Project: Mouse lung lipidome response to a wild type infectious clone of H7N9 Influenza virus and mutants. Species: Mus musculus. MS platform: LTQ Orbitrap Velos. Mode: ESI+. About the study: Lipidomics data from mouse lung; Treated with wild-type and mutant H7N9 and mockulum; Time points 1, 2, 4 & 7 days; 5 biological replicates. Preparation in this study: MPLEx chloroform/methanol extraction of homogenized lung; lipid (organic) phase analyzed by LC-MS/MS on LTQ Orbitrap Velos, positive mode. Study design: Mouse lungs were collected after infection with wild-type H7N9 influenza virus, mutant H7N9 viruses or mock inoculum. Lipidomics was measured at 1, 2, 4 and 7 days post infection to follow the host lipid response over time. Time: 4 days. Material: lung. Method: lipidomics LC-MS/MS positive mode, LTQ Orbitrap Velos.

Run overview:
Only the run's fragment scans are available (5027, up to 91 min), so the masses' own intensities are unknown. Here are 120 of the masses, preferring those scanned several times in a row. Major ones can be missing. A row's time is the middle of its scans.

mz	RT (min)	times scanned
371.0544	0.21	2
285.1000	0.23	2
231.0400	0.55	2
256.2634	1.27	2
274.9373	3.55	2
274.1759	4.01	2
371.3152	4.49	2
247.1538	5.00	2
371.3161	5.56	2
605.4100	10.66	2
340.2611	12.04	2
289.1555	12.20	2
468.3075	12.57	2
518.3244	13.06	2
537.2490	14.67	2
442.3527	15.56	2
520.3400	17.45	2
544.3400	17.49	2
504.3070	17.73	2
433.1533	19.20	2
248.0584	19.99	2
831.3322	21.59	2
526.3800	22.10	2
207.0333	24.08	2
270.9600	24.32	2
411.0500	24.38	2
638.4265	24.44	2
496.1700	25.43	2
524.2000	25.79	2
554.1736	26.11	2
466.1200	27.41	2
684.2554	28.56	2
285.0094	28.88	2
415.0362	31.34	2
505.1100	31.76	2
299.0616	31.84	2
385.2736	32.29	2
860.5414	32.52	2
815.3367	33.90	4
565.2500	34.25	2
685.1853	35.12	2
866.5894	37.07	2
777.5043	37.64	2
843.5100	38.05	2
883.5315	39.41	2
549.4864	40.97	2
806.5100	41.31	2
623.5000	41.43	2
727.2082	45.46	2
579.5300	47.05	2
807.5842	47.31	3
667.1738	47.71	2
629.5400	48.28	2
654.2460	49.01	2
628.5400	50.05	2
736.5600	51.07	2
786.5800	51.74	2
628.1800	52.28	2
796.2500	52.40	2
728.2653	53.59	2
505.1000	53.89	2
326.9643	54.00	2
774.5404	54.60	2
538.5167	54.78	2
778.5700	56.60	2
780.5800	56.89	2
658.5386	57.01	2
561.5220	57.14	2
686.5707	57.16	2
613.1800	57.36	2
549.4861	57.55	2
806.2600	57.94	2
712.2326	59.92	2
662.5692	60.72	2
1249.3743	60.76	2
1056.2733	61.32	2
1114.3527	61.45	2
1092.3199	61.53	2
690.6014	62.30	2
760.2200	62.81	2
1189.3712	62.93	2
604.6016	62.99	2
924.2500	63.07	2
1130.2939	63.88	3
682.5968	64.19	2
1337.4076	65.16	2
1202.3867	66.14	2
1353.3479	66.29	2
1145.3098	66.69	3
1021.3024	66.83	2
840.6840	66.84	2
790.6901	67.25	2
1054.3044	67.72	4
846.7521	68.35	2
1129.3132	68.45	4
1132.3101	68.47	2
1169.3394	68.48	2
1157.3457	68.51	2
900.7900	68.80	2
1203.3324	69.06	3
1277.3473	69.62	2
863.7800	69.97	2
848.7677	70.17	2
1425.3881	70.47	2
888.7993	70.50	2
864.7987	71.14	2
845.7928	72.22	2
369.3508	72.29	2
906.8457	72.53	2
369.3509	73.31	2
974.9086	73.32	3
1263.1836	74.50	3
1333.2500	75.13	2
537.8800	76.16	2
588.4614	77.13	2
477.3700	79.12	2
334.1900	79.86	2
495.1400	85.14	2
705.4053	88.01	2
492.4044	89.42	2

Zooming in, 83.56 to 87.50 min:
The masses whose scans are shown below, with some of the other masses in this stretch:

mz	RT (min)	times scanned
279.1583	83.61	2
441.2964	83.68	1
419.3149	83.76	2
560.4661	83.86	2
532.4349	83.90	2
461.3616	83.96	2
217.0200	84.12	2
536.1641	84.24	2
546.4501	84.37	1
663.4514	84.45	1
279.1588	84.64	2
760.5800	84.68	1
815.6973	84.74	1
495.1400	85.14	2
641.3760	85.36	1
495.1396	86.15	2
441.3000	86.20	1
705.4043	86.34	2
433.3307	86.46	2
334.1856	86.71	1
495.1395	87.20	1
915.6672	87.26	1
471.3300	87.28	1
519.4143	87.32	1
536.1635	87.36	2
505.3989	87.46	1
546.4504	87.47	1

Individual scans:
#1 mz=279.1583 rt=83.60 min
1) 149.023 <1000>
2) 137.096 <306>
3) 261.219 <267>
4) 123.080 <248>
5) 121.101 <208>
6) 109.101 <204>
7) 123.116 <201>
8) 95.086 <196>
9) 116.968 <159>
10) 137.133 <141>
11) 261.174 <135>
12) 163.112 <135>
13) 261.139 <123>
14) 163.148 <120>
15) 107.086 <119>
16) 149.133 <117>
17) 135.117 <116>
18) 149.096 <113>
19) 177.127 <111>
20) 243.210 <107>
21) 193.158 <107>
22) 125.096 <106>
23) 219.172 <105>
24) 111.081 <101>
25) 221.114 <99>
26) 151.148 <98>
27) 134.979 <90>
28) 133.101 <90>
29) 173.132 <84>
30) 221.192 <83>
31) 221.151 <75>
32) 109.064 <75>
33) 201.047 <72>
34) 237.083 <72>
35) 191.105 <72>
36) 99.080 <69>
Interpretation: Likely formula C16H22O4 ([M+H]+, ion C16H23O4+). (p = 0.89). Likely class: Benzene and substituted derivatives.
Chance of each structure for C16H22O4 [M+H]+: Dibutyl phthalate, CCCCOC(=O)c1ccccc1C(=O)OCCCC, p=0.20; Diisobutyl phthalate, CC(C)COC(=O)c1ccccc1C(=O)OCC(C)C, p=0.03; something else, p=0.77

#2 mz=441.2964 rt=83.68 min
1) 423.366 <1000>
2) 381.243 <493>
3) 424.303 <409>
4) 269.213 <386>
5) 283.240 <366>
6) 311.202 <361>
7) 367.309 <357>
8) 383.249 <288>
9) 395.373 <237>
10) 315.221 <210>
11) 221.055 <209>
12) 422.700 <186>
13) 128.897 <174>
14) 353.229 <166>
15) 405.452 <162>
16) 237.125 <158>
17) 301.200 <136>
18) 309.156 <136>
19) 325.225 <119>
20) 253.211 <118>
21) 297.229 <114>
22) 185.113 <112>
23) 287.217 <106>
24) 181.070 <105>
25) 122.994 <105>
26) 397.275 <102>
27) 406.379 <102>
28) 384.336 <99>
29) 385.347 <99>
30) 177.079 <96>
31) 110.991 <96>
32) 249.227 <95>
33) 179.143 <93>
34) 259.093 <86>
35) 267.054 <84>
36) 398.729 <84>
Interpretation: Composition C26H42NaO4+; not identified further. This ion alone may not settle the call.

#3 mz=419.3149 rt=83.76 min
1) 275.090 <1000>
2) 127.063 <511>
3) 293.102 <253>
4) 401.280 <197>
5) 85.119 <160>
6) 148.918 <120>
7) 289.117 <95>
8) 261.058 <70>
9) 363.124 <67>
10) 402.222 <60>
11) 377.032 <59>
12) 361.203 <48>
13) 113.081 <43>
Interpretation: Composition C26H43O4+; not identified further. A better scan would help confirm this. Some main peaks are unassigned, so the spectrum may be mixed.

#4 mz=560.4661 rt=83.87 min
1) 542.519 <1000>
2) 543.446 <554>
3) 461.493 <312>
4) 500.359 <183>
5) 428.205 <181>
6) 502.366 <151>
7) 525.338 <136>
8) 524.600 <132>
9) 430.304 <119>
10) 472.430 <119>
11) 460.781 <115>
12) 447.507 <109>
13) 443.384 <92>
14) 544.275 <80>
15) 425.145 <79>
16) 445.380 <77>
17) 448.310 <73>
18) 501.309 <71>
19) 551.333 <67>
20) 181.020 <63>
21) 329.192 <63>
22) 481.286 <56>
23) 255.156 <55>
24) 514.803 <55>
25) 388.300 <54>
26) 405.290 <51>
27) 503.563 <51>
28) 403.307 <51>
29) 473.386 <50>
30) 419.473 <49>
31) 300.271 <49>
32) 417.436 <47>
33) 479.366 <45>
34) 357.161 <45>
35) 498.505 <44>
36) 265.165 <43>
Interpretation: Ion formula probably C35H62NO4+. A better scan would help confirm this.

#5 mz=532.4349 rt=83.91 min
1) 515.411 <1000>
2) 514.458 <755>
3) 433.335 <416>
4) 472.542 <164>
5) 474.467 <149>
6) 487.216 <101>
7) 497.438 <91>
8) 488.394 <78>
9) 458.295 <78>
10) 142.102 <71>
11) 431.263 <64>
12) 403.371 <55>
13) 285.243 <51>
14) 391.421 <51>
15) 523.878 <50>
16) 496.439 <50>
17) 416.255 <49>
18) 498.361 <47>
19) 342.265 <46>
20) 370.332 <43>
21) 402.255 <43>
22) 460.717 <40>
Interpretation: Ion formula probably C33H58NO4+.

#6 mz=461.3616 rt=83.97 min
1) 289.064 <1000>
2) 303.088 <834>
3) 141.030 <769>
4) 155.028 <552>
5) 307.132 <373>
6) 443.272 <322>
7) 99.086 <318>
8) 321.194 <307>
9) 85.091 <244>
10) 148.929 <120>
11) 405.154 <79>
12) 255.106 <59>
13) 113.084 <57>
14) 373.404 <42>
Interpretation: Composition C29H49O4+; not identified further. A better scan would help confirm this. Some main peaks are unassigned, so the spectrum may be mixed.

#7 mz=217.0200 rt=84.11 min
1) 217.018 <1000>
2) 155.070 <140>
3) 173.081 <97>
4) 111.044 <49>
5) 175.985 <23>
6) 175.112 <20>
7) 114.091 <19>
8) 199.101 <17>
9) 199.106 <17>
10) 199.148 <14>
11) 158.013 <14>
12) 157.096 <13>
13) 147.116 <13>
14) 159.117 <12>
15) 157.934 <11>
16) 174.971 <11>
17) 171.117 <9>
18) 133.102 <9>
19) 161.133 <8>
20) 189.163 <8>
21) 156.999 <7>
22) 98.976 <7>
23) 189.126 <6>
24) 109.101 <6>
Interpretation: Unknown.

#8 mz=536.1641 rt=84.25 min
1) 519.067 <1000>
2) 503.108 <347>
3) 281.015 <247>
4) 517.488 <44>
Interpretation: Reads as siloxane background ion. A better scan would help confirm this. (p = 0.93)

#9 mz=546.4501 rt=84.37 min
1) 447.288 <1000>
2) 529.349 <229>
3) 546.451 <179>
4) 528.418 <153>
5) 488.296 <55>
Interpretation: Ion formula probably C34H60NO4+. A better scan would help confirm this. Some main peaks are unassigned, so the spectrum may be mixed.

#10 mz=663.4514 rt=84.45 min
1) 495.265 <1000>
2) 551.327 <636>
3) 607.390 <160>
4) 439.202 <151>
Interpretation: Likely Tris(2,4-di-tert-butylphenyl)phosphate, CC(C)(C)c1ccc(OP(=O)(Oc2ccc(C(C)(C)C)cc2C(C)(C)C)Oc2ccc(C(C)(C)C)cc2C(C)(C)C)c(C(C)(C)C)c1 (C42H63O4P, [M+H]+). (p = 0.80). Likely class: Organic phosphoric acids and derivatives.
Chance of each structure for C42H63O4P [M+H]+: Tris(2,4-di-tert-butylphenyl)phosphate, CC(C)(C)c1ccc(OP(=O)(Oc2ccc(C(C)(C)C)cc2C(C)(C)C)Oc2ccc(C(C)(C)C)cc2C(C)(C)C)c(C(C)(C)C)c1, p=0.80; tris(3,5-ditert-butylphenyl) phosphate, CC(C)(C)c1cc(OP(=O)(Oc2cc(C(C)(C)C)cc(C(C)(C)C)c2)Oc2cc(C(C)(C)C)cc(C(C)(C)C)c2)cc(C(C)(C)C)c1, p=0.04; something else, p=0.16

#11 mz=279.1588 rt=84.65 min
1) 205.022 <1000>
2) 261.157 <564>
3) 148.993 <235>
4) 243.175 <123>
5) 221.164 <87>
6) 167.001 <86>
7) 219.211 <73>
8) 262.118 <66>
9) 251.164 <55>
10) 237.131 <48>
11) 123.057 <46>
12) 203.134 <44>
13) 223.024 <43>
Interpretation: Composition C16H23O4+; not identified further. A better scan would help confirm this. Some main peaks are unassigned, so the spectrum may be mixed.

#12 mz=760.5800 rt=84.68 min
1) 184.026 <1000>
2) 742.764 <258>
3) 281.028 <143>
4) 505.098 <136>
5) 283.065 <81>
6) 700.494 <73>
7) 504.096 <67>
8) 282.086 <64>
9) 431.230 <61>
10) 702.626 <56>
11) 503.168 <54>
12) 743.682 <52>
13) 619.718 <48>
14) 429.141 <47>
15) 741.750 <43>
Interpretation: Ion formula probably C42H83NO8P+. A better scan would help confirm this.

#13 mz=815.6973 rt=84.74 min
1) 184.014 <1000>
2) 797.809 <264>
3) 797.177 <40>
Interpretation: Ion formula probably C47H96N2O6P+. A better scan would help confirm this.

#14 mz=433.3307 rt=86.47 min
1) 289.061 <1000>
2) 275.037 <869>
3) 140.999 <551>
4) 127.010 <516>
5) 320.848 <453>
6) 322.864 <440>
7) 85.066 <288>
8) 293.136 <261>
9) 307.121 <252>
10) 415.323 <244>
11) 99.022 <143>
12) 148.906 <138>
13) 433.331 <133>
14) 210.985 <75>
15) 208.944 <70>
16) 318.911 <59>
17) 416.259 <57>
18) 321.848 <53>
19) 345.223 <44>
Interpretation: Ion formula probably C27H45O4+. Some main peaks are unassigned, so the spectrum may be mixed.

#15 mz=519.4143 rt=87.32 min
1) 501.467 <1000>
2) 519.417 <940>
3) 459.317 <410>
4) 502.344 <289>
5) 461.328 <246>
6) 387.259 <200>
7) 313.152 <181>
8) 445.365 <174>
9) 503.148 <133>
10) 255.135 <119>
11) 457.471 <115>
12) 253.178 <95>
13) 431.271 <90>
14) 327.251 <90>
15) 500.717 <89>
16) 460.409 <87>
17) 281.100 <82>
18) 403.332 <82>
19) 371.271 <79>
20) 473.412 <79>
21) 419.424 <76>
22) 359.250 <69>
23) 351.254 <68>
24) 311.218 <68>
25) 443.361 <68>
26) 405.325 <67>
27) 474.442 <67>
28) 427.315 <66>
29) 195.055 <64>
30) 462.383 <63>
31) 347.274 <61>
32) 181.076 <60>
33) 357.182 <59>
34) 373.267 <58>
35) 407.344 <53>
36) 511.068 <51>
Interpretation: Ion formula probably C31H55N2O4+. A better scan would help confirm this. Some main peaks are unassigned, so the spectrum may be mixed.

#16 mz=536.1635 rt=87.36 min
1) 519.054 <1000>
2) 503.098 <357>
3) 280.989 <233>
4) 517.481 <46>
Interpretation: Reads as siloxane background ion. A better scan would help confirm this. (p = 0.93)

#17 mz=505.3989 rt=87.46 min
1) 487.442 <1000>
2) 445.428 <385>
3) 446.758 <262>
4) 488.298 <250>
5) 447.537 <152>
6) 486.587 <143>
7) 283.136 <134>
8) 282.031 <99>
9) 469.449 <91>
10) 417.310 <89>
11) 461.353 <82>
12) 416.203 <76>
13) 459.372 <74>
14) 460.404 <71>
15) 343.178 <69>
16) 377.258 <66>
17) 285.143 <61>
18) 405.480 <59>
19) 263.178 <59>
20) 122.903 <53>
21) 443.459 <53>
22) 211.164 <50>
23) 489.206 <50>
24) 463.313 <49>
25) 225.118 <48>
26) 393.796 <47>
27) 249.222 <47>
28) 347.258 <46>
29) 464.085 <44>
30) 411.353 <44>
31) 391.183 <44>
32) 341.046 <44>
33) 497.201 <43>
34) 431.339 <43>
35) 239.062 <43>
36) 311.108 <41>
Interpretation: Ion formula probably C30H53N2O4+. A better scan would help confirm this. Some main peaks are unassigned, so the spectrum may be mixed.

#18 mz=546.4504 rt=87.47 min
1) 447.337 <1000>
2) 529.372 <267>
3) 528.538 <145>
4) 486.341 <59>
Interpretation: Ion formula probably C34H60NO4+. A better scan would help confirm this.

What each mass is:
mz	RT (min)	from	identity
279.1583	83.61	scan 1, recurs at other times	probably C16H22O4 [M+H]+ (perhaps background, or a peak's tail)
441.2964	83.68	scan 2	probably C26H42NaO4+
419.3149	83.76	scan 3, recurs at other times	probably C26H43O4+ (the spectrum may be mixed) (perhaps background, or a peak's tail)
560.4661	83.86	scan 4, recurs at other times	tentatively C35H62NO4+ (perhaps background, or a peak's tail)
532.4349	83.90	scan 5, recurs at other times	tentatively C33H58NO4+ (perhaps background, or a peak's tail)
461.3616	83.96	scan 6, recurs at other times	probably C29H49O4+ (the spectrum may be mixed) (perhaps background, or a peak's tail)
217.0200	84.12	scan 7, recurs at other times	unknown (perhaps background, or a peak's tail)
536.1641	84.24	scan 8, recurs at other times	probably a siloxane background ion (perhaps background, or a peak's tail)
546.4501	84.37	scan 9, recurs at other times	tentatively C34H60NO4+ (the spectrum may be mixed) (perhaps background, or a peak's tail)
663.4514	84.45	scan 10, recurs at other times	likely Tris(2,4-di-tert-butylphenyl)phosphate, C42H63O4P [M+H]+, usually a lab contaminant (perhaps background, or a peak's tail)
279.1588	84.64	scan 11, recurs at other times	probably C16H23O4+ (the spectrum may be mixed) (perhaps background, or a peak's tail)
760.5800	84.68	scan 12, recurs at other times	tentatively C42H83NO8P+ (perhaps background, or a peak's tail)
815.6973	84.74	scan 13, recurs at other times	tentatively C47H96N2O6P+ (perhaps background, or a peak's tail)
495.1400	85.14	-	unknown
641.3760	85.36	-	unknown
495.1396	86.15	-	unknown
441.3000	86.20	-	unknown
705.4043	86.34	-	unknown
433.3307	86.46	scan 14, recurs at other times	tentatively C27H45O4+ (the spectrum may be mixed) (perhaps background, or a peak's tail)
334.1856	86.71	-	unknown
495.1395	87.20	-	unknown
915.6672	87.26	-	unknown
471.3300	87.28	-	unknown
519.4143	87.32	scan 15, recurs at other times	tentatively C31H55N2O4+ (the spectrum may be mixed) (perhaps background, or a peak's tail)
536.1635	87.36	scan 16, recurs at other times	probably a siloxane background ion (perhaps background, or a peak's tail)
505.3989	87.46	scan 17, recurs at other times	tentatively C30H53N2O4+ (the spectrum may be mixed) (perhaps background, or a peak's tail)
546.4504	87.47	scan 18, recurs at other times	tentatively C34H60NO4+ (perhaps background, or a peak's tail)